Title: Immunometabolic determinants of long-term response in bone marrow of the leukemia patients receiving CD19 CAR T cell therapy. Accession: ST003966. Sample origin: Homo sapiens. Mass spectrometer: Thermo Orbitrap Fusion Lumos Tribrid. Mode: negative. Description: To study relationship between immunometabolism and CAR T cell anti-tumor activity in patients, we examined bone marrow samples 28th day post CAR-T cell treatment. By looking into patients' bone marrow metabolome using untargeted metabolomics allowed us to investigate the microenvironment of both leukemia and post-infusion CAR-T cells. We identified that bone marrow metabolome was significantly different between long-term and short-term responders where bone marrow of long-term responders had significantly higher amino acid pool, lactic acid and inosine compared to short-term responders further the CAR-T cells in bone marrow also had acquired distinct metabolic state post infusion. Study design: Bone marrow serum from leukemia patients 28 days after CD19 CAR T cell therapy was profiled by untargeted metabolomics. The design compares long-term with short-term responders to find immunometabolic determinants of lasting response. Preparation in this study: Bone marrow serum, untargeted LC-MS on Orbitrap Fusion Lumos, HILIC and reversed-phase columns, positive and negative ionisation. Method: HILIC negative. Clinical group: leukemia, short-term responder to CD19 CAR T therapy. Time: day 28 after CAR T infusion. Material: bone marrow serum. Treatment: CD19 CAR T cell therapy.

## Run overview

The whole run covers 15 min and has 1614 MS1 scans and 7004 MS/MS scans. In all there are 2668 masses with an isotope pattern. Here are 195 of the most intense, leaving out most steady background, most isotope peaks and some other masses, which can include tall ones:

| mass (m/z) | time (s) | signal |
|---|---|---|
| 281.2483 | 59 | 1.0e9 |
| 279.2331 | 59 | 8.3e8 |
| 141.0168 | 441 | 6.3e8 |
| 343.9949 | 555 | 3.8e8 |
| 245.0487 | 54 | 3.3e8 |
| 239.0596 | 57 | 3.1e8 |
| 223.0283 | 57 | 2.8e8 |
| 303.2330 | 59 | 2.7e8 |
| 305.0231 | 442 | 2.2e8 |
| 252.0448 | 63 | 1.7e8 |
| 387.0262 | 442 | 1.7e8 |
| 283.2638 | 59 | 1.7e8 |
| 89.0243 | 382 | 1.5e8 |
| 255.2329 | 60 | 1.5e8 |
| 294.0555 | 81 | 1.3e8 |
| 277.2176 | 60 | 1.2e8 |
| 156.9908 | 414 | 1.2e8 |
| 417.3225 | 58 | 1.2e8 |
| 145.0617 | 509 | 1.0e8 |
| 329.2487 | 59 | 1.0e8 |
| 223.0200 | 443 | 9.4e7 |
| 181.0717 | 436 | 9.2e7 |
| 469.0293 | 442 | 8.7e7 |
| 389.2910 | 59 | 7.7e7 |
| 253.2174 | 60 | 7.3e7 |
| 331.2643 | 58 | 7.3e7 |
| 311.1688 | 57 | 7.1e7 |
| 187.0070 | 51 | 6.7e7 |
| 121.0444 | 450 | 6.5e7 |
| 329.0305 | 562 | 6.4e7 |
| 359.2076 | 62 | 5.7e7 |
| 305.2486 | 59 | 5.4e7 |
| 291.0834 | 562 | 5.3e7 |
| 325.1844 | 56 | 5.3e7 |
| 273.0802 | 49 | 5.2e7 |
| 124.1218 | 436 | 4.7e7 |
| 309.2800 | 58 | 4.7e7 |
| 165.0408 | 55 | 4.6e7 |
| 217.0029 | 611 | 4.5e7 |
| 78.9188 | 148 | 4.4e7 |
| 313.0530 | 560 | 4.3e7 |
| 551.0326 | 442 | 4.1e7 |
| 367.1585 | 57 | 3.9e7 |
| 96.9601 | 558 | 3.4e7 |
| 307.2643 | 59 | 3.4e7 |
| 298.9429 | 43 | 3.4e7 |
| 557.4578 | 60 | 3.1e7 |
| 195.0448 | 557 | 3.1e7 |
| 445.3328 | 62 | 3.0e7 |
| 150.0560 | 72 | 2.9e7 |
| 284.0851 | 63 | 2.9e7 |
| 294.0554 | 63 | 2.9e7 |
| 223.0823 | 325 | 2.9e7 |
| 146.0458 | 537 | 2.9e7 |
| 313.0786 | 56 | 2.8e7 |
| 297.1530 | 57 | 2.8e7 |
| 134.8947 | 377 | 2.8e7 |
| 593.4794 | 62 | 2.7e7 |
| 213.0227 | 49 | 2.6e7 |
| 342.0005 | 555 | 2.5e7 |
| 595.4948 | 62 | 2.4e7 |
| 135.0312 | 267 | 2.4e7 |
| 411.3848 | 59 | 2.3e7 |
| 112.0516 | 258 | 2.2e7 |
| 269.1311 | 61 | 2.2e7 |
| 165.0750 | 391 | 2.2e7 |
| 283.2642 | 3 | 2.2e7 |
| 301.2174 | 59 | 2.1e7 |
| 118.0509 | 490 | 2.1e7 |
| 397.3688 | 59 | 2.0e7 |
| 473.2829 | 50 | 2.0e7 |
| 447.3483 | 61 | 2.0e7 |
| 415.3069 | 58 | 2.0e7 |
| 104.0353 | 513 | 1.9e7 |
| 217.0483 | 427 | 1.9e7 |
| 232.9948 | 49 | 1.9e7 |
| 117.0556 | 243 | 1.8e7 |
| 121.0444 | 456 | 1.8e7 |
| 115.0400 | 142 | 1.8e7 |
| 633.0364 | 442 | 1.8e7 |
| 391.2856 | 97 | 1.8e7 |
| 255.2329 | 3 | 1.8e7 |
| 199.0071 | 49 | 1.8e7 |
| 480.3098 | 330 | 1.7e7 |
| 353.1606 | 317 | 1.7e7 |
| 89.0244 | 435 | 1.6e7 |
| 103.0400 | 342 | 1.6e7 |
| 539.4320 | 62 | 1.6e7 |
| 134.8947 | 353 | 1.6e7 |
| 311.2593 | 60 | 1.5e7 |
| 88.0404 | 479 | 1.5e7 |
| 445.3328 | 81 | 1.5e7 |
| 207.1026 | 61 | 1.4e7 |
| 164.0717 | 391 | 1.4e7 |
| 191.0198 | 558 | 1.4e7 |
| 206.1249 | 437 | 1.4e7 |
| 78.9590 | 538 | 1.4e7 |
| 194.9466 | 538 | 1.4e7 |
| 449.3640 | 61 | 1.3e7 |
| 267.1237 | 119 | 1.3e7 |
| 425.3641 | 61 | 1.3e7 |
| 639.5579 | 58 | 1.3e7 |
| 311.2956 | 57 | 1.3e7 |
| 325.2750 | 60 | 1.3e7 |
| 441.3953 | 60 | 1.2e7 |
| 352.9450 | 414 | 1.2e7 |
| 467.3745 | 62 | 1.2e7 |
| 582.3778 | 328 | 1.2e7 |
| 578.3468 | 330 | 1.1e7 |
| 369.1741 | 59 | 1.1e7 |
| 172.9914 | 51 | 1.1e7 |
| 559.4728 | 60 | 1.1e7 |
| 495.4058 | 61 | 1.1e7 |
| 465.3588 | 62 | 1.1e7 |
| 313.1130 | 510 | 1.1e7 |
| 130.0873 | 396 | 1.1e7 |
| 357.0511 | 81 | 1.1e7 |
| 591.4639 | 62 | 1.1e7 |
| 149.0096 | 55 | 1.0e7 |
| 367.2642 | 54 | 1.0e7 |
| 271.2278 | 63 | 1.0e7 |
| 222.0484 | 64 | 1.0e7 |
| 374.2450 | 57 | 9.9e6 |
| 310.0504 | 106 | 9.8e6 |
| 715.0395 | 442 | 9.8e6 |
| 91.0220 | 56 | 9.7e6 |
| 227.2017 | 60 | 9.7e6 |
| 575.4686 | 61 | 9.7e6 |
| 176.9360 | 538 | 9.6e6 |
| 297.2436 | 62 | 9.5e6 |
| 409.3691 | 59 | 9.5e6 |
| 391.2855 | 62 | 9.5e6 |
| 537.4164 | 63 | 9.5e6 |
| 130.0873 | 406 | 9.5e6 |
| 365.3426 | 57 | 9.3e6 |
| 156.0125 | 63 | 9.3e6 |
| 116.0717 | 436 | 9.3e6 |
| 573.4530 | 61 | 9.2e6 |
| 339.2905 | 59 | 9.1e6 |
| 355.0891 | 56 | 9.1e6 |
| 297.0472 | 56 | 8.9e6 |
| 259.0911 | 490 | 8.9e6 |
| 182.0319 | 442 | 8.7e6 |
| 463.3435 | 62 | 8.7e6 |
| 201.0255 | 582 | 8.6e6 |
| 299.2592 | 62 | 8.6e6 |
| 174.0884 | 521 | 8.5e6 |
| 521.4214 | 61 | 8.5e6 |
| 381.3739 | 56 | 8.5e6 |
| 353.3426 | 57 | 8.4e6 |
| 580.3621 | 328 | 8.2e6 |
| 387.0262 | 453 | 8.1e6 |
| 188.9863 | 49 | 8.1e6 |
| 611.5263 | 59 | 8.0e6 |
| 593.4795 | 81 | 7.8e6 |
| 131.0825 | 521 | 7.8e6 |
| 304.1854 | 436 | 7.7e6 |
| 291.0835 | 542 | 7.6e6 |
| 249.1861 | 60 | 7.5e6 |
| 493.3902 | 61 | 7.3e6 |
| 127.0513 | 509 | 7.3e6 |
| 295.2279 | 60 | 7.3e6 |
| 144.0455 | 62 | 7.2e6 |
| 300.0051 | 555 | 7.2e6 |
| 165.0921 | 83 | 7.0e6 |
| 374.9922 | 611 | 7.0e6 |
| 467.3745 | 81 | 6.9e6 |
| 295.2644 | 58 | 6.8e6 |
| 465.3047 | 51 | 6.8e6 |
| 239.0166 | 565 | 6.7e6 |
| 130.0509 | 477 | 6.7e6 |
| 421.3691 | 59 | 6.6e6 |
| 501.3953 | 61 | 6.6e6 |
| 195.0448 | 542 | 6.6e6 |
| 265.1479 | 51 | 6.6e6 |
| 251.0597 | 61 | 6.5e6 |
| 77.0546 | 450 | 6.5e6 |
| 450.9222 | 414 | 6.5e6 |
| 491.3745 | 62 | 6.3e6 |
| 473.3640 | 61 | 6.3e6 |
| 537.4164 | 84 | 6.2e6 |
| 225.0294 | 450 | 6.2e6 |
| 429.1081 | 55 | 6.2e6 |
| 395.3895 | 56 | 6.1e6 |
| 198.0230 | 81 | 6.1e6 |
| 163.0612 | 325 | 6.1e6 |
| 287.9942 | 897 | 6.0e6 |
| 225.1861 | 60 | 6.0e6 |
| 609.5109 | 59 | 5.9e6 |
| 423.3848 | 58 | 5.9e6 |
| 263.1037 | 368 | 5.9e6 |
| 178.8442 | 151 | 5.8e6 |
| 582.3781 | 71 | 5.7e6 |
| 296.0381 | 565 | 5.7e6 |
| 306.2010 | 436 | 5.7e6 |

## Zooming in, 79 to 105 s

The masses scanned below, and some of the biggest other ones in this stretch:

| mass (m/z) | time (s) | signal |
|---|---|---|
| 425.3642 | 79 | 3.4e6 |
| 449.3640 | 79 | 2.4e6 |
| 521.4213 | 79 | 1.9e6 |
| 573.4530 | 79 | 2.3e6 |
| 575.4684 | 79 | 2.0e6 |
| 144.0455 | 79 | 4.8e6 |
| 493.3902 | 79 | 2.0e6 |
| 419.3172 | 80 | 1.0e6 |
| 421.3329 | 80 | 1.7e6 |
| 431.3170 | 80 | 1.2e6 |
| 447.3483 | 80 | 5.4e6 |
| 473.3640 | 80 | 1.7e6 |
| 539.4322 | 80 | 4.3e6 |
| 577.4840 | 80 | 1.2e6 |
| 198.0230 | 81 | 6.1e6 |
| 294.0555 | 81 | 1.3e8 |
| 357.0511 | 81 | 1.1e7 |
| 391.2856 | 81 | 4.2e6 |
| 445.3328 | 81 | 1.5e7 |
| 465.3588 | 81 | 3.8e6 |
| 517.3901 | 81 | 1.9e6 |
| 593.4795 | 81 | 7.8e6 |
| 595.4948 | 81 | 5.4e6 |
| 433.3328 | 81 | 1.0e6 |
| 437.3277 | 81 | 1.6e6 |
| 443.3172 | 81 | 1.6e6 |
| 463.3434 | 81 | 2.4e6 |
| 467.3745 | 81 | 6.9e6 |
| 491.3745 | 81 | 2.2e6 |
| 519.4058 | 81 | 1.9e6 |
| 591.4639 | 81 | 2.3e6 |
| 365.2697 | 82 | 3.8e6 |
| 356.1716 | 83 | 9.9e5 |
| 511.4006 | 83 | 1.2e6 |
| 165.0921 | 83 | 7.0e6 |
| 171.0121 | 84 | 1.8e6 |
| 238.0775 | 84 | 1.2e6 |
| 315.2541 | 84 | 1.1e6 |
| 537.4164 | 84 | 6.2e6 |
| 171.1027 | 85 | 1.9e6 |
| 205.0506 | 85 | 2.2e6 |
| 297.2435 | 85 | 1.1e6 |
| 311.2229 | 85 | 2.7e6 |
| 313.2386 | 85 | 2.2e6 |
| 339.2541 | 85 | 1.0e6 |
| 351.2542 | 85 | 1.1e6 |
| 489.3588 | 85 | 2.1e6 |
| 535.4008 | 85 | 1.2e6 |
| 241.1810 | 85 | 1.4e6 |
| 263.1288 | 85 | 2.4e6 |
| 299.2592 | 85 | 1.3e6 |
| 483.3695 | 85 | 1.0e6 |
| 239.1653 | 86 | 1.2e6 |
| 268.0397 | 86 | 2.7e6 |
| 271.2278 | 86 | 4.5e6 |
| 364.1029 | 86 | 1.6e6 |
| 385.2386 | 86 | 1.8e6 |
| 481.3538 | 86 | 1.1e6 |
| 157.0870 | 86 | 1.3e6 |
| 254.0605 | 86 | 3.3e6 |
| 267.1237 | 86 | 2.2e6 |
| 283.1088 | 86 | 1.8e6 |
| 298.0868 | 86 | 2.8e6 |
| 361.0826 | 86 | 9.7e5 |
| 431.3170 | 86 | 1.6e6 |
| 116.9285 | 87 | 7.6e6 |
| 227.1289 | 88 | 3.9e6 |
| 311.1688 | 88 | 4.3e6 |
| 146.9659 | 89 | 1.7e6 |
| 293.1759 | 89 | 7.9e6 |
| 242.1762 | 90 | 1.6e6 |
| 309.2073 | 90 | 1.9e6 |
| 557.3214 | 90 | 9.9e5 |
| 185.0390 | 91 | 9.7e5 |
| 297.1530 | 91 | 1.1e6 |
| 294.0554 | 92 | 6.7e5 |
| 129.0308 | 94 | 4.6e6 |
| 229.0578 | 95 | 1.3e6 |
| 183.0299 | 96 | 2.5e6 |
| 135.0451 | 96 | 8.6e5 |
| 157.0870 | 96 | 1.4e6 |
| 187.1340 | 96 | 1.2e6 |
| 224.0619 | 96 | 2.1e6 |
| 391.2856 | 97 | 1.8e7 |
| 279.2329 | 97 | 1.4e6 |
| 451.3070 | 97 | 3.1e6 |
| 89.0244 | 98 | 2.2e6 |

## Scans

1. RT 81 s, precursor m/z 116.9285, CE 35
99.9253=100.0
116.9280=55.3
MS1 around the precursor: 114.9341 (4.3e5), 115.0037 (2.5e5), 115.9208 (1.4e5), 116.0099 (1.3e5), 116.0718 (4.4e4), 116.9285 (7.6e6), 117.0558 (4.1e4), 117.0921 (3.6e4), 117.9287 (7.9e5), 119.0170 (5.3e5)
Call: Likely inorganic or metal-containing ion. A better scan would help confirm this. Estimated probability 0.78.

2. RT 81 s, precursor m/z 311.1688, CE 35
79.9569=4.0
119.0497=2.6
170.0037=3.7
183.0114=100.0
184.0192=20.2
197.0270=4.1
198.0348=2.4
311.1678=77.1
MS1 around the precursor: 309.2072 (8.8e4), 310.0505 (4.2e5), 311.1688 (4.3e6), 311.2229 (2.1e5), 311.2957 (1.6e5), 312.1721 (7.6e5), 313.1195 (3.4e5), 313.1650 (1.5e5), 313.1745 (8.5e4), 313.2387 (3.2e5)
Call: C17H27O3S-; most likely C17H28O3S as [M-H]-. No structure assigned. Estimated probability 0.99. Class: Benzene and substituted derivatives.
Ranked candidates for C17H28O3S [M-H]-:
  4-undecan-3-ylbenzenesulfonic acid, CCCCCCCCC(CC)c1ccc(S(=O)(=O)O)cc1 (13%)
  4-undecan-6-ylbenzenesulfonic acid, CCCCCC(CCCCC)c1ccc(S(=O)(=O)O)cc1 (11%)
  C11-LAS, CCCCCCC(CCCC)c1ccc(S(=O)(=O)O)cc1 (7%)
  4-undecan-2-ylbenzenesulfonic acid, CCCCCCCCCC(C)c1ccc(S(=O)(=O)O)cc1 (7%)
  other (62%)
Peak assignments:
  m/z 183.0114 C8H7O3S-
  m/z 184.0192 C8H8O3S-•
  m/z 197.0270 C9H9O3S-
  m/z 311.1678 C17H27O3S- precursor

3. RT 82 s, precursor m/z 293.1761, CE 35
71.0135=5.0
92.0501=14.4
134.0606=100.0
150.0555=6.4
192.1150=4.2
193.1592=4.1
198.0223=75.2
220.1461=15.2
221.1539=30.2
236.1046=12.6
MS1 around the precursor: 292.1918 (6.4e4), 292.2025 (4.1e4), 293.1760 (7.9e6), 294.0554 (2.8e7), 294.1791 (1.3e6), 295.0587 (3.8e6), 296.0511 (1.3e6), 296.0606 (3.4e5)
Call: Best ion formula, uncertain: C17H25O4-. Some main peaks are unassigned, so the spectrum may be mixed.

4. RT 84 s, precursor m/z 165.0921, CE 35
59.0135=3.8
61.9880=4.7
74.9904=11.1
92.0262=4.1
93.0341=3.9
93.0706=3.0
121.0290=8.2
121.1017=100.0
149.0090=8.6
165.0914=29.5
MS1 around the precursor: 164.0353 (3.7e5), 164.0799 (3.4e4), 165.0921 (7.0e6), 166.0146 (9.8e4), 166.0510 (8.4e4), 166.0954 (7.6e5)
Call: C10H13O2-; most likely C10H14O2 as [M-H]-. No structure assigned. Estimated probability 0.98.
Peak assignments:
  m/z 121.0290 C7H5O2- loss of C3H8
  m/z 121.1017 C9H13- loss of CO2
  m/z 165.0914 C10H13O2- precursor

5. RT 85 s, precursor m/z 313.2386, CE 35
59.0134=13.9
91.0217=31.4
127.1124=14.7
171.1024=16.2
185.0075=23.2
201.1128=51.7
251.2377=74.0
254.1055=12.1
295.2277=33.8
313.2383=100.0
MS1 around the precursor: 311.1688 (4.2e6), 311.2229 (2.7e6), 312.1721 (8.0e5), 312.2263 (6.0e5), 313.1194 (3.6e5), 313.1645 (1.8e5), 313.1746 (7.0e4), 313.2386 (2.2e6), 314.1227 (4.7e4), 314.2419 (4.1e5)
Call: C18H33O4-; most likely C18H34O4 as [M-H]-. No structure assigned. Estimated probability 0.98.
Peak assignments:
  m/z 59.0134 C2H3O2-
  m/z 127.1124 C8H15O-
  m/z 171.1024 C9H15O3-
  m/z 201.1128 C10H17O4-
  m/z 251.2377 C17H31O- loss of CH2O3
  m/z 313.2383 C18H33O4- precursor

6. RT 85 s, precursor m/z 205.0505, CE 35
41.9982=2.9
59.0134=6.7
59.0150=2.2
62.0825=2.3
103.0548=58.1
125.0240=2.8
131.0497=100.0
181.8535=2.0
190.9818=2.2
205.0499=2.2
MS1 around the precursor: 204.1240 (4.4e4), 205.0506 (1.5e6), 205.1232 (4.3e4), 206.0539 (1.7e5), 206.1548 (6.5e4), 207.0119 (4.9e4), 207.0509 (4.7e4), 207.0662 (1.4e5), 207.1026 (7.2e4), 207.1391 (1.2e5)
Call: C11H9O4-; most likely C11H10O4 as [M-H]-. No structure assigned. Estimated probability 0.96.
Peak assignments:
  m/z 59.0134 C2H3O2-
  m/z 103.0548 C8H7-
  m/z 131.0497 C9H7O- loss of C2H2O3
  m/z 205.0499 C11H9O4- precursor

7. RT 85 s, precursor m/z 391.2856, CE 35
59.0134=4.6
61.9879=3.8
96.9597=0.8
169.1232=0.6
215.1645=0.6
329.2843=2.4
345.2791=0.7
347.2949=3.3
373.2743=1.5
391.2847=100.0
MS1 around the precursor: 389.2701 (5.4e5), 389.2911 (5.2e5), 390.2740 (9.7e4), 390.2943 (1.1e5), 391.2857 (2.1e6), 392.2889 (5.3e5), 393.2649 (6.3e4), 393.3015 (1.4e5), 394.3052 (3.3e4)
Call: Composition C24H39O4-; not identified further. Estimated probability 1.00. Class: Steroids and steroid derivatives.
Peak assignments:
  m/z 59.0134 C2H3O2-
  m/z 169.1232 C10H17O2-
  m/z 215.1645 C12H23O3-
  m/z 329.2843 C23H37O- loss of CH2O3
  m/z 345.2791 C23H37O2- loss of CH2O2
  m/z 347.2949 C23H39O2- loss of CO2
  m/z 391.2847 C24H39O4- precursor

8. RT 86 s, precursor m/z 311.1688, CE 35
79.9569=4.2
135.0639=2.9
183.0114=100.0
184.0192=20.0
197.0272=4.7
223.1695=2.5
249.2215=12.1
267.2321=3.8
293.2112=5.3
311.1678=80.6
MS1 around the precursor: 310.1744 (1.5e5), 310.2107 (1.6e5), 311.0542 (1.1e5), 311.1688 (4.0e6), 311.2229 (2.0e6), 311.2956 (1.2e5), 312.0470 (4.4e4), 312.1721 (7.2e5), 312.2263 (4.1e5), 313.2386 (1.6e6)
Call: C17H27O3S-; most likely C17H28O3S as [M-H]-. No structure assigned. Estimated probability 0.97. Class: Benzene and substituted derivatives.
Ranked candidates for C17H28O3S [M-H]-:
  4-undecan-3-ylbenzenesulfonic acid, CCCCCCCCC(CC)c1ccc(S(=O)(=O)O)cc1 (13%)
  4-undecan-6-ylbenzenesulfonic acid, CCCCCC(CCCCC)c1ccc(S(=O)(=O)O)cc1 (11%)
  C11-LAS, CCCCCCC(CCCC)c1ccc(S(=O)(=O)O)cc1 (7%)
  4-undecan-2-ylbenzenesulfonic acid, CCCCCCCCCC(C)c1ccc(S(=O)(=O)O)cc1 (7%)
  other (62%)
Peak assignments:
  m/z 183.0114 C8H7O3S-
  m/z 184.0192 C8H8O3S-•
  m/z 197.0272 C9H9O3S-
  m/z 311.1678 C17H27O3S- precursor

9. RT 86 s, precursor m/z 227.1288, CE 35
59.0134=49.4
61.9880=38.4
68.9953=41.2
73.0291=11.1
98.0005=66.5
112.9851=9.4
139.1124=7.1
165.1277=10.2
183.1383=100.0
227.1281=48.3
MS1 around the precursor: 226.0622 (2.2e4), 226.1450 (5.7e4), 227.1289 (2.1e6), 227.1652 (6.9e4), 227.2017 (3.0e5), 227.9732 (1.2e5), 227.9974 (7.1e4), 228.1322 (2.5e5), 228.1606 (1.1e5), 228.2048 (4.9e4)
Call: Composition C12H19O4-; not identified further. Estimated probability 1.00.
Peak assignments:
  m/z 59.0134 C2H3O2-
  m/z 73.0291 C3H5O2-
  m/z 98.0005 C4H2O3-•
  m/z 139.1124 C9H15O- loss of C3H4O3
  m/z 165.1277 C11H17O- loss of CH2O3
  m/z 183.1383 C11H19O2- loss of CO2
  m/z 227.1281 C12H19O4- precursor

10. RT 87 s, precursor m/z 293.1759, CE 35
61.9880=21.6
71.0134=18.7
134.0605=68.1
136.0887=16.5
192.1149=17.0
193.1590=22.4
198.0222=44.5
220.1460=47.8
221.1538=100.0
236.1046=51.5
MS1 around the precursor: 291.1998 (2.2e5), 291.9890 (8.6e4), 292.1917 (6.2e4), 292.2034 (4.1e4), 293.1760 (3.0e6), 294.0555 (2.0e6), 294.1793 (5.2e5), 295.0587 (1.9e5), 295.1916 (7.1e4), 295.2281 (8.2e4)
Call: Composition C17H25O4-; not identified further. Estimated probability 1.00. Class: Prenol lipids.
Peak assignments:
  m/z 71.0134 C3H3O2-
  m/z 136.0887 C9H12O-•
  m/z 192.1149 C12H16O2-•
  m/z 193.1590 C13H21O-
  m/z 220.1460 C14H20O2-•
  m/z 221.1538 C14H21O2- loss of C3H4O2
  m/z 236.1046 C13H16O4-•

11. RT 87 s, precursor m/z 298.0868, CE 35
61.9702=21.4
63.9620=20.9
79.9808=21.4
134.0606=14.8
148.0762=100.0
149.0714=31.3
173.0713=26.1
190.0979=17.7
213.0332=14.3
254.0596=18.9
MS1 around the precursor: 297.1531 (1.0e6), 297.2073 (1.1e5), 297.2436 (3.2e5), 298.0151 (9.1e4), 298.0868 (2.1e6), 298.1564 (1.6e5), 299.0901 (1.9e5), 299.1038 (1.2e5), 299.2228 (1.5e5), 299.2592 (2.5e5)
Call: Composition C12H16N3O4S-; not identified further. Estimated probability 0.99.
Peak assignments:
  m/z 134.0606 C8H8NO-
  m/z 148.0762 C9H10NO-
  m/z 149.0714 C8H9N2O-
  m/z 173.0713 C10H9N2O-
  m/z 190.0979 C10H12N3O-
  m/z 213.0332 C8H9N2O3S- loss of C4H7NO
  m/z 254.0596 C10H12N3O3S- loss of C2H4O

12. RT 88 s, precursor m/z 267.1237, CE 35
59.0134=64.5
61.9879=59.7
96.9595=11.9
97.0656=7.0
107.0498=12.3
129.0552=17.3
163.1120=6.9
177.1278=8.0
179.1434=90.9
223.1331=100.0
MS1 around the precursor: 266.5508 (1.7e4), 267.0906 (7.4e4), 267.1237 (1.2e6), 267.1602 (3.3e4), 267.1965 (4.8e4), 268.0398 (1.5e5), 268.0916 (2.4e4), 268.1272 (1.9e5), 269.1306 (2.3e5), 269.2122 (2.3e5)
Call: Composition C14H19O5-; not identified further. Estimated probability 0.96.
Peak assignments:
  m/z 59.0134 C2H3O2-
  m/z 97.0656 C6H9O-
  m/z 107.0498 C7H7O-
  m/z 129.0552 C6H9O3-
  m/z 163.1120 C11H15O-
  m/z 177.1278 C12H17O- loss of C2H2O4
  m/z 179.1434 C12H19O- loss of C2O4
  m/z 223.1331 C13H19O3- loss of CO2

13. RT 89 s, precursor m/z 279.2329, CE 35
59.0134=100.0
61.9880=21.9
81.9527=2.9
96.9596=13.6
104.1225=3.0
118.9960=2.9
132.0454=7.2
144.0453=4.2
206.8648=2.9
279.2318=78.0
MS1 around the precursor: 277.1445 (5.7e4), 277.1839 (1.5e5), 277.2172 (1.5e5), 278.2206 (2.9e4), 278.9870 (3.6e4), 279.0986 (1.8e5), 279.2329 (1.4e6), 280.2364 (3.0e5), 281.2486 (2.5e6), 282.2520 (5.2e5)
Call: Composition C18H31O2-; not identified further. Estimated probability 0.95.
Peak assignments:
  m/z 59.0134 C2H3O2-
  m/z 279.2318 C18H31O2- precursor

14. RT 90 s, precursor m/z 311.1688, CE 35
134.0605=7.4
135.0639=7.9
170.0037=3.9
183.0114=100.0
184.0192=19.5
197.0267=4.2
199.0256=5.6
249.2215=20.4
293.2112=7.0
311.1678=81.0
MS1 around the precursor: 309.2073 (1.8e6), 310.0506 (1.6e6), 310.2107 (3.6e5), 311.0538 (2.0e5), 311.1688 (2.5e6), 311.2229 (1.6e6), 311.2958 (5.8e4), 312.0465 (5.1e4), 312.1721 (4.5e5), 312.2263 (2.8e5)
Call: C17H27O3S-; most likely C17H28O3S as [M-H]-. No structure assigned. Estimated probability 0.95. Class: Benzene and substituted derivatives.
Ranked candidates for C17H28O3S [M-H]-:
  4-undecan-3-ylbenzenesulfonic acid, CCCCCCCCC(CC)c1ccc(S(=O)(=O)O)cc1 (13%)
  4-undecan-6-ylbenzenesulfonic acid, CCCCCC(CCCCC)c1ccc(S(=O)(=O)O)cc1 (11%)
  C11-LAS, CCCCCCC(CCCC)c1ccc(S(=O)(=O)O)cc1 (7%)
  4-undecan-2-ylbenzenesulfonic acid, CCCCCCCCCC(C)c1ccc(S(=O)(=O)O)cc1 (7%)
  other (62%)
Peak assignments:
  m/z 183.0114 C8H7O3S-
  m/z 184.0192 C8H8O3S-•
  m/z 197.0267 C9H9O3S-
  m/z 311.1678 C17H27O3S- precursor

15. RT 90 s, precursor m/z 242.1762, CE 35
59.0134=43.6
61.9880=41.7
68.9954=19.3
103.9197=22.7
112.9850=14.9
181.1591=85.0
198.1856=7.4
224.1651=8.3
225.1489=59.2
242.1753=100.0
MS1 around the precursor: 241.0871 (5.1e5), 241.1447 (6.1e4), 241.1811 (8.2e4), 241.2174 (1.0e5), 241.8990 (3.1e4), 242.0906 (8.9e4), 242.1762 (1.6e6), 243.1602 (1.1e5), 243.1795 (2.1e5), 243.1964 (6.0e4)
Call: Composition C13H24NO3-; not identified further. A better scan would help confirm this. Estimated probability 0.96.
Peak assignments:
  m/z 59.0134 C2H3O2-
  m/z 181.1591 C12H21O- loss of CH3NO2
  m/z 198.1856 C12H24NO- loss of CO2
  m/z 224.1651 C13H22NO2- loss of H2O
  m/z 225.1489 C13H21O3- loss of NH3
  m/z 242.1753 C13H24NO3- precursor

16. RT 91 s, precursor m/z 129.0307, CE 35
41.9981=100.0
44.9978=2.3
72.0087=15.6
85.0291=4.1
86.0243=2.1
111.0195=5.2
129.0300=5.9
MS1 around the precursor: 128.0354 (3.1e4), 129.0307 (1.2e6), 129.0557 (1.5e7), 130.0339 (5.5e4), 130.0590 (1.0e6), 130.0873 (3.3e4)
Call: C4H5N2O3-; most likely C4H6N2O3 as [M-H]-. No structure assigned. Estimated probability 0.99.
Ranked candidates for C4H6N2O3 [M-H]-:
  5-Hydroxy-1-methylhydantoin, CN1C(=O)NC(=O)C1O (11%)
  other (89%)
Peak assignments:
  m/z 41.9981 CNO- loss of C3H5NO2
  m/z 72.0087 C2H2NO2- loss of C2H3NO
  m/z 111.0195 C4H3N2O2- loss of H2O
  m/z 129.0300 C4H5N2O3- precursor

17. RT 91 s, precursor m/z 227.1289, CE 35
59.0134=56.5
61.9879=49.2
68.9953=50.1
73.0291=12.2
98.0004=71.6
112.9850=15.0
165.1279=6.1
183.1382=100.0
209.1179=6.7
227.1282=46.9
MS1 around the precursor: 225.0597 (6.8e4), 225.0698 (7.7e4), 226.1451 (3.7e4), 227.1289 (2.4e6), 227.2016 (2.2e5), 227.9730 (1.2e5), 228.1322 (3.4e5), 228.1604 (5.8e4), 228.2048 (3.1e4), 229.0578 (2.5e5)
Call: Composition C12H19O4-; not identified further. Estimated probability 1.00.
Peak assignments:
  m/z 59.0134 C2H3O2-
  m/z 73.0291 C3H5O2-
  m/z 98.0004 C4H2O3-•
  m/z 165.1279 C11H17O- loss of CH2O3
  m/z 183.1382 C11H19O2- loss of CO2
  m/z 209.1179 C12H17O3- loss of H2O
  m/z 227.1282 C12H19O4- precursor

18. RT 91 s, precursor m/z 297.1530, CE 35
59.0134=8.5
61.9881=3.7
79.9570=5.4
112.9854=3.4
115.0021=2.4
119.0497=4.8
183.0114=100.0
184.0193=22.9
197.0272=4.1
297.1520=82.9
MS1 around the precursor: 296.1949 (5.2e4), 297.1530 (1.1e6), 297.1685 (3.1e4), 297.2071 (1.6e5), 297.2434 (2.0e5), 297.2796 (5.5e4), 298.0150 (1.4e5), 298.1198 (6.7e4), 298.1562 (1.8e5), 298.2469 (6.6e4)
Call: C16H25O3S-; most likely C16H26O3S as [M-H]-. No structure assigned. Estimated probability 0.97.
Peak assignments:
  m/z 59.0134 C2H3O2-
  m/z 119.0497 C8H7O-
  m/z 183.0114 C8H7O3S-
  m/z 184.0193 C8H8O3S-•
  m/z 197.0272 C9H9O3S-
  m/z 297.1520 C16H25O3S- precursor

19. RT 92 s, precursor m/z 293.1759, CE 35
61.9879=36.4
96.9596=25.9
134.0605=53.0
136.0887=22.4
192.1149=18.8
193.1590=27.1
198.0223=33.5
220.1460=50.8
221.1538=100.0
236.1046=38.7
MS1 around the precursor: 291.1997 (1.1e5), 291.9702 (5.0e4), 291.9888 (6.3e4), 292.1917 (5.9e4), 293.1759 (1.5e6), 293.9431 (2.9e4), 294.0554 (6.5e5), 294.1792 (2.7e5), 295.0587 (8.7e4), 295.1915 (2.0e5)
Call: Composition C17H25O4-; not identified further. Estimated probability 0.99.
Peak assignments:
  m/z 136.0887 C9H12O-•
  m/z 192.1149 C12H16O2-•
  m/z 193.1590 C13H21O-
  m/z 220.1460 C14H20O2-•
  m/z 221.1538 C14H21O2- loss of C3H4O2
  m/z 236.1046 C13H16O4-•

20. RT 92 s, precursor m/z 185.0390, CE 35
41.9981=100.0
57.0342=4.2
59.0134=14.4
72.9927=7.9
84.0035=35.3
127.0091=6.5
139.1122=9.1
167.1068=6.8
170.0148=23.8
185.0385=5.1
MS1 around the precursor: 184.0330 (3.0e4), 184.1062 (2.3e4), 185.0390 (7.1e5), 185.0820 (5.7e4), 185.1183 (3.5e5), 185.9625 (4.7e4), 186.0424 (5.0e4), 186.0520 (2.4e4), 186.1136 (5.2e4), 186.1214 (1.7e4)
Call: C7H9N2O2S-; most likely C7H10N2O2S as [M-H]-. No structure assigned. Estimated probability 0.91.
Peak assignments:
  m/z 41.9981 CNO-
  m/z 57.0342 C3H5O-
  m/z 59.0134 C2H3O2-
  m/z 170.0148 C6H6N2O2S-•
  m/z 185.0385 C7H9N2O2S- precursor

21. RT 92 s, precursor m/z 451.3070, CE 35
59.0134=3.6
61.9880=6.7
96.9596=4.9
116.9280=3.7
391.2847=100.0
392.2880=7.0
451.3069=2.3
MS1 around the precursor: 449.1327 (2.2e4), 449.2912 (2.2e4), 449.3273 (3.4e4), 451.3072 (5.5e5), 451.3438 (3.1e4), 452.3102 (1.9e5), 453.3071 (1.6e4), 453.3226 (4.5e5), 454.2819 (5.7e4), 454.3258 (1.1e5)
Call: Composition C26H43O6-; not identified further. Estimated probability 0.99.
Ranked candidates for C24H40O4 [M+CH3COO]-:
  Deoxycholic acid, CC(CCC(=O)O)C1CCC2C3CCC4CC(O)CCC4(C)C3CC(O)C12C (24%)
  ChenoDeoxyCholic acid, CC(CCC(=O)O)C1CCC2C3C(O)CC4CC(O)CCC4(C)C3CCC12C (4%)
  CC(CCC(=O)O)C1CCC2C3CCC4CC(O)CCC4(C)C3C(O)CC12C (3%)
  other (69%)
Peak assignments:
  m/z 391.2847 C24H39O4- loss of C2H4O2
  m/z 451.3069 C26H43O6- precursor

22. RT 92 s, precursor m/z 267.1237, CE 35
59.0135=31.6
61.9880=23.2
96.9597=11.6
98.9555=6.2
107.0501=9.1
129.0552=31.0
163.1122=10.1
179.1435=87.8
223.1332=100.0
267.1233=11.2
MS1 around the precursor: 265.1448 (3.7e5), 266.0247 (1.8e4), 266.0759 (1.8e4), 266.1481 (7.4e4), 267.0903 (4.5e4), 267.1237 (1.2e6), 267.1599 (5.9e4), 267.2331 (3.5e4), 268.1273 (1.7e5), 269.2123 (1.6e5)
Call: Composition C14H19O5-; not identified further. Estimated probability 1.00.
Peak assignments:
  m/z 59.0135 C2H3O2-
  m/z 107.0501 C7H7O-
  m/z 129.0552 C6H9O3-
  m/z 163.1122 C11H15O-
  m/z 179.1435 C12H19O- loss of C2O4
  m/z 223.1332 C13H19O3- loss of CO2
  m/z 267.1233 C14H19O5- precursor

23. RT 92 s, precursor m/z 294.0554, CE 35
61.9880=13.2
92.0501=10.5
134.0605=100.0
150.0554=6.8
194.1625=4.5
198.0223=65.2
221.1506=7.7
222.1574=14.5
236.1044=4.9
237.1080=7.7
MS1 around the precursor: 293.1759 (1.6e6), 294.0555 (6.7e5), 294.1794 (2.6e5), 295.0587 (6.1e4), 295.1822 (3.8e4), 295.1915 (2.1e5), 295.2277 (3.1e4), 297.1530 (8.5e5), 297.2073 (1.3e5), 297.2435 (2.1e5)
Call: Composition C12H12N3O4S-; not identified further. Estimated probability 1.00.
Peak assignments:
  m/z 92.0501 C6H6N-
  m/z 134.0605 C8H8NO-
  m/z 150.0554 C8H8NO2-
  m/z 198.0223 C8H8NO3S- loss of C4H4N2O

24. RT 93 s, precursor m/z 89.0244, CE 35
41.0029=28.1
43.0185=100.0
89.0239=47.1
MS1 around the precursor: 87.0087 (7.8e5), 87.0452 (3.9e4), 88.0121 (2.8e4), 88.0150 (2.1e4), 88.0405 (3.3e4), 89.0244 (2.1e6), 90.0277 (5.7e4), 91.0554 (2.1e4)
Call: Composition C3H5O3-; not identified further. Estimated probability 1.00.
Peak assignments:
  m/z 41.0029 C2HO- loss of CH4O2
  m/z 43.0185 C2H3O- loss of CH2O2
  m/z 89.0239 C3H5O3- precursor

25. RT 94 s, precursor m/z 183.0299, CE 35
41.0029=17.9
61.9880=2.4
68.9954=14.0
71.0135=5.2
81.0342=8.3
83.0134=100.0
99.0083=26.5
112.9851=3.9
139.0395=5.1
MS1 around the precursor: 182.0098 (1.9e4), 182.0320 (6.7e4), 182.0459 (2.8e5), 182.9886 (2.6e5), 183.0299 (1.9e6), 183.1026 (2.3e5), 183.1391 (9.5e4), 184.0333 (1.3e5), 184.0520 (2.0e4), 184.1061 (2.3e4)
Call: Composition C8H7O5-; not identified further. Estimated probability 1.00.
Peak assignments:
  m/z 41.0029 C2HO-
  m/z 71.0135 C3H3O2-
  m/z 81.0342 C5H5O-
  m/z 83.0134 C4H3O2-
  m/z 99.0083 C4H3O3- loss of C4H4O2
  m/z 139.0395 C7H7O3- loss of CO2

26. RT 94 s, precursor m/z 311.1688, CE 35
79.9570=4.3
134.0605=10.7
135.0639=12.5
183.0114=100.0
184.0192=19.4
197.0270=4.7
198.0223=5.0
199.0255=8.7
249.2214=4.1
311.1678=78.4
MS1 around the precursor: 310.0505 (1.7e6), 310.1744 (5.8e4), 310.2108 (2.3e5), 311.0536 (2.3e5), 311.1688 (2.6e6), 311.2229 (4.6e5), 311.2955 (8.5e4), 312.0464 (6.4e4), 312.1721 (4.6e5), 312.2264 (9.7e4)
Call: C17H27O3S-; most likely C17H28O3S as [M-H]-. No structure assigned. Estimated probability 0.99. Class: Benzene and substituted derivatives.
Ranked candidates for C17H28O3S [M-H]-:
  4-undecan-2-ylbenzenesulfonic acid, CCCCCCCCCC(C)c1ccc(S(=O)(=O)O)cc1 (5%)
  4-undecan-3-ylbenzenesulfonic acid, CCCCCCCCC(CC)c1ccc(S(=O)(=O)O)cc1 (5%)
  4-undecan-6-ylbenzenesulfonic acid, CCCCCC(CCCCC)c1ccc(S(=O)(=O)O)cc1 (3%)
  other (87%)
Peak assignments:
  m/z 183.0114 C8H7O3S-
  m/z 184.0192 C8H8O3S-•
  m/z 197.0270 C9H9O3S-
  m/z 311.1678 C17H27O3S- precursor

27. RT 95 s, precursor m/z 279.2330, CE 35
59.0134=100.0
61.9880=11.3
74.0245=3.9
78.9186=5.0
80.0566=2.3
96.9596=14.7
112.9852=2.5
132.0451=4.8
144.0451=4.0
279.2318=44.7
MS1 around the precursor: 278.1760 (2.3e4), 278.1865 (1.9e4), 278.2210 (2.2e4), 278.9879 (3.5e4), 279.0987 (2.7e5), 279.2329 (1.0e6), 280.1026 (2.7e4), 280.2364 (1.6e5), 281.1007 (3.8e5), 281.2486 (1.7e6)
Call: Composition C18H31O2-; not identified further. Estimated probability 0.95.
Peak assignments:
  m/z 59.0134 C2H3O2-
  m/z 279.2318 C18H31O2- precursor

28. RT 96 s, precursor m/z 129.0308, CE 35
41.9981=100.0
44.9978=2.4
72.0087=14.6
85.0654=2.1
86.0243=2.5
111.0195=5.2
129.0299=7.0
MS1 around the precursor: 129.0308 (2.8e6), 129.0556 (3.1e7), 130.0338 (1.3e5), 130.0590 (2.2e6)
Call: C4H5N2O3-; most likely C4H6N2O3 as [M-H]-. No structure assigned. Estimated probability 0.99.
Ranked candidates for C4H6N2O3 [M-H]-:
  5-Hydroxy-1-methylhydantoin, CN1C(=O)NC(=O)C1O (11%)
  other (89%)
Peak assignments:
  m/z 41.9981 CNO- loss of C3H5NO2
  m/z 72.0087 C2H2NO2- loss of C2H3NO
  m/z 111.0195 C4H3N2O2- loss of H2O
  m/z 129.0299 C4H5N2O3- precursor

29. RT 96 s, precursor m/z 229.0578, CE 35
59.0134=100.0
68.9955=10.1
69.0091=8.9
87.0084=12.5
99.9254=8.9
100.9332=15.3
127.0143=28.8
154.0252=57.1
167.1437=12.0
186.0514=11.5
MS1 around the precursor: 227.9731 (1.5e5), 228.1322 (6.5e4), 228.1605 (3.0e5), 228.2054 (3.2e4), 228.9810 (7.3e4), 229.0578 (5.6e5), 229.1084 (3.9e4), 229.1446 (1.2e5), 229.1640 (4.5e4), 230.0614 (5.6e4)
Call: C7H9N4O5- fits the precursor's mass; [M-H]- of C7H10N4O5. Structure not assigned.
Peak assignments:
  m/z 59.0134 C2H3O2-
  m/z 69.0091 C2HN2O-
  m/z 87.0084 C3H3O3-
  m/z 127.0143 C4H3N2O3-
  m/z 154.0252 C5H4N3O3- loss of C2H5NO2
  m/z 186.0514 C6H8N3O4- loss of HNCO

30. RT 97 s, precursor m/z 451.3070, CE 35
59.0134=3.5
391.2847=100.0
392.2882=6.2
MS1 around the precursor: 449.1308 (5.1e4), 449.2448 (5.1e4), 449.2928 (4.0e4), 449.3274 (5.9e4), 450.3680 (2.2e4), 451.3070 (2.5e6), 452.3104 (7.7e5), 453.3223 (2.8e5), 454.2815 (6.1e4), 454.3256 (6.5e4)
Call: Composition C26H43O6-; not identified further. Estimated probability 0.99.
Ranked candidates for C24H40O4 [M+CH3COO]-:
  Deoxycholic acid, CC(CCC(=O)O)C1CCC2C3CCC4CC(O)CCC4(C)C3CC(O)C12C (24%)
  ChenoDeoxyCholic acid, CC(CCC(=O)O)C1CCC2C3C(O)CC4CC(O)CCC4(C)C3CCC12C (4%)
  CC(CCC(=O)O)C1CCC2C3CCC4CC(O)CCC4(C)C3C(O)CC12C (3%)
  other (69%)
Peak assignments:
  m/z 391.2847 C24H39O4- loss of C2H4O2

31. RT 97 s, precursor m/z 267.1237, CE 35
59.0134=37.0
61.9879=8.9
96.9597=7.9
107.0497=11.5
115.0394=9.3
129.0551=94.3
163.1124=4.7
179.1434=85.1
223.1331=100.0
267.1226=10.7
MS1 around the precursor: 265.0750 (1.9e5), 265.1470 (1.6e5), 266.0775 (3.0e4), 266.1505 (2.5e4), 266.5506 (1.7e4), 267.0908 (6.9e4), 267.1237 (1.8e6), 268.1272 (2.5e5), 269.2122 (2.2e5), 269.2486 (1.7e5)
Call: C14H19O5-; most likely C14H20O5 as [M-H]-. No structure assigned. Estimated probability 0.99.
Ranked candidates for C14H20O5 [M-H]-:
  CCCCCc1oc(CCC(=O)O)c(C(=O)O)c1C (43%)
  2-(2-carboxyethyl)-4,5-dipropylfuran-3-carboxylic acid, CCCc1oc(CCC(=O)O)c(C(=O)O)c1CCC (4%)
  other (53%)
Peak assignments:
  m/z 59.0134 C2H3O2-
  m/z 107.0497 C7H7O-
  m/z 115.0394 C5H7O3-
  m/z 129.0551 C6H9O3-
  m/z 163.1124 C11H15O-
  m/z 179.1434 C12H19O- loss of C2O4
  m/z 223.1331 C13H19O3- loss of CO2
  m/z 267.1226 C14H19O5- precursor

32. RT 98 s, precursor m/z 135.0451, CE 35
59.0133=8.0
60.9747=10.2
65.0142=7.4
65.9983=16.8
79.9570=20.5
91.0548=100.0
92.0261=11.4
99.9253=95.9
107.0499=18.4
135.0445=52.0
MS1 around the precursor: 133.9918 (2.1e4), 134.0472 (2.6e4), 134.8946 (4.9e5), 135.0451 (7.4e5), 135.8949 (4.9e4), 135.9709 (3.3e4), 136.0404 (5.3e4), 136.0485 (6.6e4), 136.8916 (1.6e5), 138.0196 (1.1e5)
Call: C8H7O2-; most likely C8H8O2 as [M-H]-. No structure assigned.

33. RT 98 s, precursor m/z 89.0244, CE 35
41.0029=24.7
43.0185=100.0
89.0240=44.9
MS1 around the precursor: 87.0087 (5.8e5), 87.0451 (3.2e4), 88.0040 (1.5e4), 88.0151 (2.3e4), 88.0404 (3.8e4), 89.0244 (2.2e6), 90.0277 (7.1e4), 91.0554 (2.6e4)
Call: Composition C3H5O3-; not identified further. Estimated probability 1.00.
Peak assignments:
  m/z 41.0029 C2HO- loss of CH4O2
  m/z 43.0185 C2H3O- loss of CH2O2
  m/z 89.0240 C3H5O3- precursor

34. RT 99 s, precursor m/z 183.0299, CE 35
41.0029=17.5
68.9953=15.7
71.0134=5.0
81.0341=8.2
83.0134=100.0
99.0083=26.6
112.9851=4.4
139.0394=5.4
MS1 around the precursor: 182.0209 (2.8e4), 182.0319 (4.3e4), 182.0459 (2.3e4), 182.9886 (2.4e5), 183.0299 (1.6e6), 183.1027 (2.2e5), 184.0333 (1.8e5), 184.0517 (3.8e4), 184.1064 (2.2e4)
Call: Composition C8H7O5-; not identified further. Estimated probability 1.00.
Peak assignments:
  m/z 41.0029 C2HO-
  m/z 71.0134 C3H3O2-
  m/z 81.0341 C5H5O-
  m/z 83.0134 C4H3O2-
  m/z 99.0083 C4H3O3- loss of C4H4O2
  m/z 139.0394 C7H7O3- loss of CO2

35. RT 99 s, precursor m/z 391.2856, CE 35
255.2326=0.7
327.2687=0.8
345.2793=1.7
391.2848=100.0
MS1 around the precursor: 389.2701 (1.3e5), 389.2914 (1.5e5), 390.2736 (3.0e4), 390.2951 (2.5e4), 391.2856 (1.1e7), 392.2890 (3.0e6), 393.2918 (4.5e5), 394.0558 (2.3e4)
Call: Composition C24H39O4-; not identified further. Estimated probability 1.00.
Peak assignments:
  m/z 255.2326 C16H31O2-
  m/z 327.2687 C23H35O- loss of CH2O2 + H2O
  m/z 345.2793 C23H37O2- loss of CH2O2
  m/z 391.2848 C24H39O4- precursor

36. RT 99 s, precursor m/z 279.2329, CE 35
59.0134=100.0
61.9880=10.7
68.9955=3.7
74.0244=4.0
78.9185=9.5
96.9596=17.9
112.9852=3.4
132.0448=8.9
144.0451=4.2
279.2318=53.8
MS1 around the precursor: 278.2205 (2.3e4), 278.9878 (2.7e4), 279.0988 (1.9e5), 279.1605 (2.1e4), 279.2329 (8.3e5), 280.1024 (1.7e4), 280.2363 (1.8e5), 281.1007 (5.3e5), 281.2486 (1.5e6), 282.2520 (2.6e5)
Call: Composition C18H31O2-; not identified further. Estimated probability 0.95.
Peak assignments:
  m/z 59.0134 C2H3O2-
  m/z 279.2318 C18H31O2- precursor

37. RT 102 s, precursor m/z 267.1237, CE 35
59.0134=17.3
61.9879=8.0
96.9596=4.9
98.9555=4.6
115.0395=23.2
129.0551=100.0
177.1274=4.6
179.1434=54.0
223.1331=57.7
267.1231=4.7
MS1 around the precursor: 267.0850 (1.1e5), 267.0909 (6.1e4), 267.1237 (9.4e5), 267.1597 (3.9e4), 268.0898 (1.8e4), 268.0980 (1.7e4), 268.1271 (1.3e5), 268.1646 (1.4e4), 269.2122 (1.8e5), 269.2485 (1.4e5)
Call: C14H19O5-; most likely C14H20O5 as [M-H]-. No structure assigned. Estimated probability 0.98.
Ranked candidates for C14H20O5 [M-H]-:
  CCCCCc1oc(CCC(=O)O)c(C(=O)O)c1C (43%)
  2-(2-carboxyethyl)-4,5-dipropylfuran-3-carboxylic acid, CCCc1oc(CCC(=O)O)c(C(=O)O)c1CCC (4%)
  other (53%)
Peak assignments:
  m/z 59.0134 C2H3O2-
  m/z 115.0395 C5H7O3-
  m/z 129.0551 C6H9O3-
  m/z 177.1274 C12H17O- loss of C2H2O4
  m/z 179.1434 C12H19O- loss of C2O4
  m/z 223.1331 C13H19O3- loss of CO2
  m/z 267.1231 C14H19O5- precursor

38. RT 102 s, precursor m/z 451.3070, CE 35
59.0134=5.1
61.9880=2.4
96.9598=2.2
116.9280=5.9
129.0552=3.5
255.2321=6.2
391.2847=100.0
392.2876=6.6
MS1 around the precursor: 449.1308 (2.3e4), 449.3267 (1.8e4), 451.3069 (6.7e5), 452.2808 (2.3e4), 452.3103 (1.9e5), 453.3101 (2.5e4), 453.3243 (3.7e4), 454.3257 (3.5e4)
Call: Composition C26H43O6-; not identified further. Estimated probability 0.99.
Ranked candidates for C24H40O4 [M+CH3COO]-:
  Deoxycholic acid, CC(CCC(=O)O)C1CCC2C3CCC4CC(O)CCC4(C)C3CC(O)C12C (23%)
  ChenoDeoxyCholic acid, CC(CCC(=O)O)C1CCC2C3C(O)CC4CC(O)CCC4(C)C3CCC12C (4%)
  CC(CCC(=O)O)C1CCC2C3CCC4CC(O)CCC4(C)C3C(O)CC12C (3%)
  other (70%)
Peak assignments:
  m/z 59.0134 C2H3O2-
  m/z 255.2321 C16H31O2-
  m/z 391.2847 C24H39O4- loss of C2H4O2

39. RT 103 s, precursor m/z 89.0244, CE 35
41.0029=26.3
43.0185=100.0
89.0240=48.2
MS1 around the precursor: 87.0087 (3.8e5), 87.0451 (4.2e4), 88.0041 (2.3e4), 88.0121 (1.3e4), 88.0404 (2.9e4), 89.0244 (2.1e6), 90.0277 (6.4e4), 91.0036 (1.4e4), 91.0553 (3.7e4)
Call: Composition C3H5O3-; not identified further. Estimated probability 1.00.
Peak assignments:
  m/z 41.0029 C2HO- loss of CH4O2
  m/z 43.0185 C2H3O- loss of CH2O2
  m/z 89.0240 C3H5O3- precursor

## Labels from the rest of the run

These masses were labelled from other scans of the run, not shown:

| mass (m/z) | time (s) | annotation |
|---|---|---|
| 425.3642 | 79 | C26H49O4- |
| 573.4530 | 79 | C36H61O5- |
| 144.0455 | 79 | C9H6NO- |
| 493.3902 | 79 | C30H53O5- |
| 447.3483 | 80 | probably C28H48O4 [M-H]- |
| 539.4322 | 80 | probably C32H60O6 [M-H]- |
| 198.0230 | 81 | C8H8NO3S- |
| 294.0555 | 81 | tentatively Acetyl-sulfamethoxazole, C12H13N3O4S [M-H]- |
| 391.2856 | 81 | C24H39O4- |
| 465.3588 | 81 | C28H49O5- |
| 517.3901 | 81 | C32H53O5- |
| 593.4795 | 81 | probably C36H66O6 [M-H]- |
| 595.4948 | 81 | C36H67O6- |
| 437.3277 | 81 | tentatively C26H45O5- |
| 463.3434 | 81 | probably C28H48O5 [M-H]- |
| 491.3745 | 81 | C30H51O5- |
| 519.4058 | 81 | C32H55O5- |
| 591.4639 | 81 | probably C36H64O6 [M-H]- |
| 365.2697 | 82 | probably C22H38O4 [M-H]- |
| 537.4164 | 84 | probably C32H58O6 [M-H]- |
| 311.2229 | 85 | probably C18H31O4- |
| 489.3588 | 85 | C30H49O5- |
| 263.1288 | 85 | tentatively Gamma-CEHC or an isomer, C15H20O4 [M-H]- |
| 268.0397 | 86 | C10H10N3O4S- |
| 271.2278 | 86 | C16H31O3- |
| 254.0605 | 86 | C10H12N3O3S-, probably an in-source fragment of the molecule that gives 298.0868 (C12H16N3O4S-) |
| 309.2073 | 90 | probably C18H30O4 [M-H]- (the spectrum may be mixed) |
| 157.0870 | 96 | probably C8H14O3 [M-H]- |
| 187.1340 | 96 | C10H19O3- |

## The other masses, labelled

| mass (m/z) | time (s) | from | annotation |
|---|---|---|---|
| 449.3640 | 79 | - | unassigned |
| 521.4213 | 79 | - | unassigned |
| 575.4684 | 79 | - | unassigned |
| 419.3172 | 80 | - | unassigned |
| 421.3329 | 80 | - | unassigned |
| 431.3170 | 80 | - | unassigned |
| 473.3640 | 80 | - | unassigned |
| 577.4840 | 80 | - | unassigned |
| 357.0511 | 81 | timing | probably [M+NO3]- of the molecule that gives 294.0555 (tentatively Acetyl-sulfamethoxazole) |
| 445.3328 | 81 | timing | probably [M-H-H2O]- of the molecule that gives 463.3434 (C28H48O5) |
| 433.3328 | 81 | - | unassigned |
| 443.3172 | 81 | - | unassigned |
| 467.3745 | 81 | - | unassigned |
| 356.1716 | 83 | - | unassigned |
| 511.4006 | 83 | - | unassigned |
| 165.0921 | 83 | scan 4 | probably C10H14O2 [M-H]- |
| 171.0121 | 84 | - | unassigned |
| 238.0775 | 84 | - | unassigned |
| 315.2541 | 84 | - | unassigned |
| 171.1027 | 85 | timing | probably an in-source fragment of the molecule that gives 313.2386 (C18H34O4) |
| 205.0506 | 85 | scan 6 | probably C11H10O4 [M-H]- |
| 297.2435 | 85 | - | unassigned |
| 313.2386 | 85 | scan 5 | probably C18H34O4 [M-H]- |
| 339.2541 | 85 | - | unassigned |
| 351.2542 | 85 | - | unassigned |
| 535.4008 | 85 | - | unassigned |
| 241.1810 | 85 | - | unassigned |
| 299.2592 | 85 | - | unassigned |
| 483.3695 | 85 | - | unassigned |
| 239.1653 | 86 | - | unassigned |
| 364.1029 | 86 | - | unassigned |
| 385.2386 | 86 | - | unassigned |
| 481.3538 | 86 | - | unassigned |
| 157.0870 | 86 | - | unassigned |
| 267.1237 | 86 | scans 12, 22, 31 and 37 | probably C14H20O5 [M-H]- |
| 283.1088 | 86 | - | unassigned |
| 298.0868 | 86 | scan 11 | C12H16N3O4S- |
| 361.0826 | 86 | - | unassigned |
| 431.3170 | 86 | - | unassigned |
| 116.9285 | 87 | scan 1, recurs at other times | probably an inorganic or metal-containing ion (perhaps background, or a peak's tail) |
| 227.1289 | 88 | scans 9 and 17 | C12H19O4- |
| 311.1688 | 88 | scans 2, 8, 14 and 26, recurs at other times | probably C17H28O3S [M-H]- (perhaps background, or a peak's tail) |
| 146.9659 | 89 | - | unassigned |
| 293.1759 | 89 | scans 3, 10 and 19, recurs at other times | tentatively C17H25O4- (the spectrum may be mixed) (perhaps background, or a peak's tail) |
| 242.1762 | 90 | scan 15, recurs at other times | probably C13H24NO3- (perhaps background, or a peak's tail) |
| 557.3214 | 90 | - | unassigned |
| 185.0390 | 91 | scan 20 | probably C7H10N2O2S [M-H]- |
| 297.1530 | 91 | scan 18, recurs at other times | probably C16H26O3S [M-H]- (perhaps background, or a peak's tail) |
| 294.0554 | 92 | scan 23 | C12H12N3O4S- |
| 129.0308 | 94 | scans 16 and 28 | probably C4H6N2O3 [M-H]- |
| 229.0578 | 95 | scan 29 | probably C7H10N4O5 [M-H]- |
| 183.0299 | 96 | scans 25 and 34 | C8H7O5- |
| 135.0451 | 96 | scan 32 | probably C8H8O2 [M-H]- |
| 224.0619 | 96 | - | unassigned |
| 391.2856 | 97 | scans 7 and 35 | C24H39O4- |
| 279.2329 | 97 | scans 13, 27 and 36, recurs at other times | C18H31O2- (perhaps background, or a peak's tail) |
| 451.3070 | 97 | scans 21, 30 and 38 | C26H43O6- |
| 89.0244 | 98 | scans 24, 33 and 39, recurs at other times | C3H5O3- (perhaps background, or a peak's tail) |

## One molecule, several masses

- At 81 s, 2 masses probably come from one molecule, tentatively Acetyl-sulfamethoxazole (C12H13N3O4S): 294.0555 [M-H]- and 357.0511 [M+NO3]-.
- At 81 s, 2 masses probably come from one molecule, C28H48O5: 463.3434 [M-H]- and 445.3328 [M-H-H2O]-.
- At 85 s, 2 masses probably come from one molecule, C18H34O4: 313.2386 [M-H]- and 171.1027 fragment.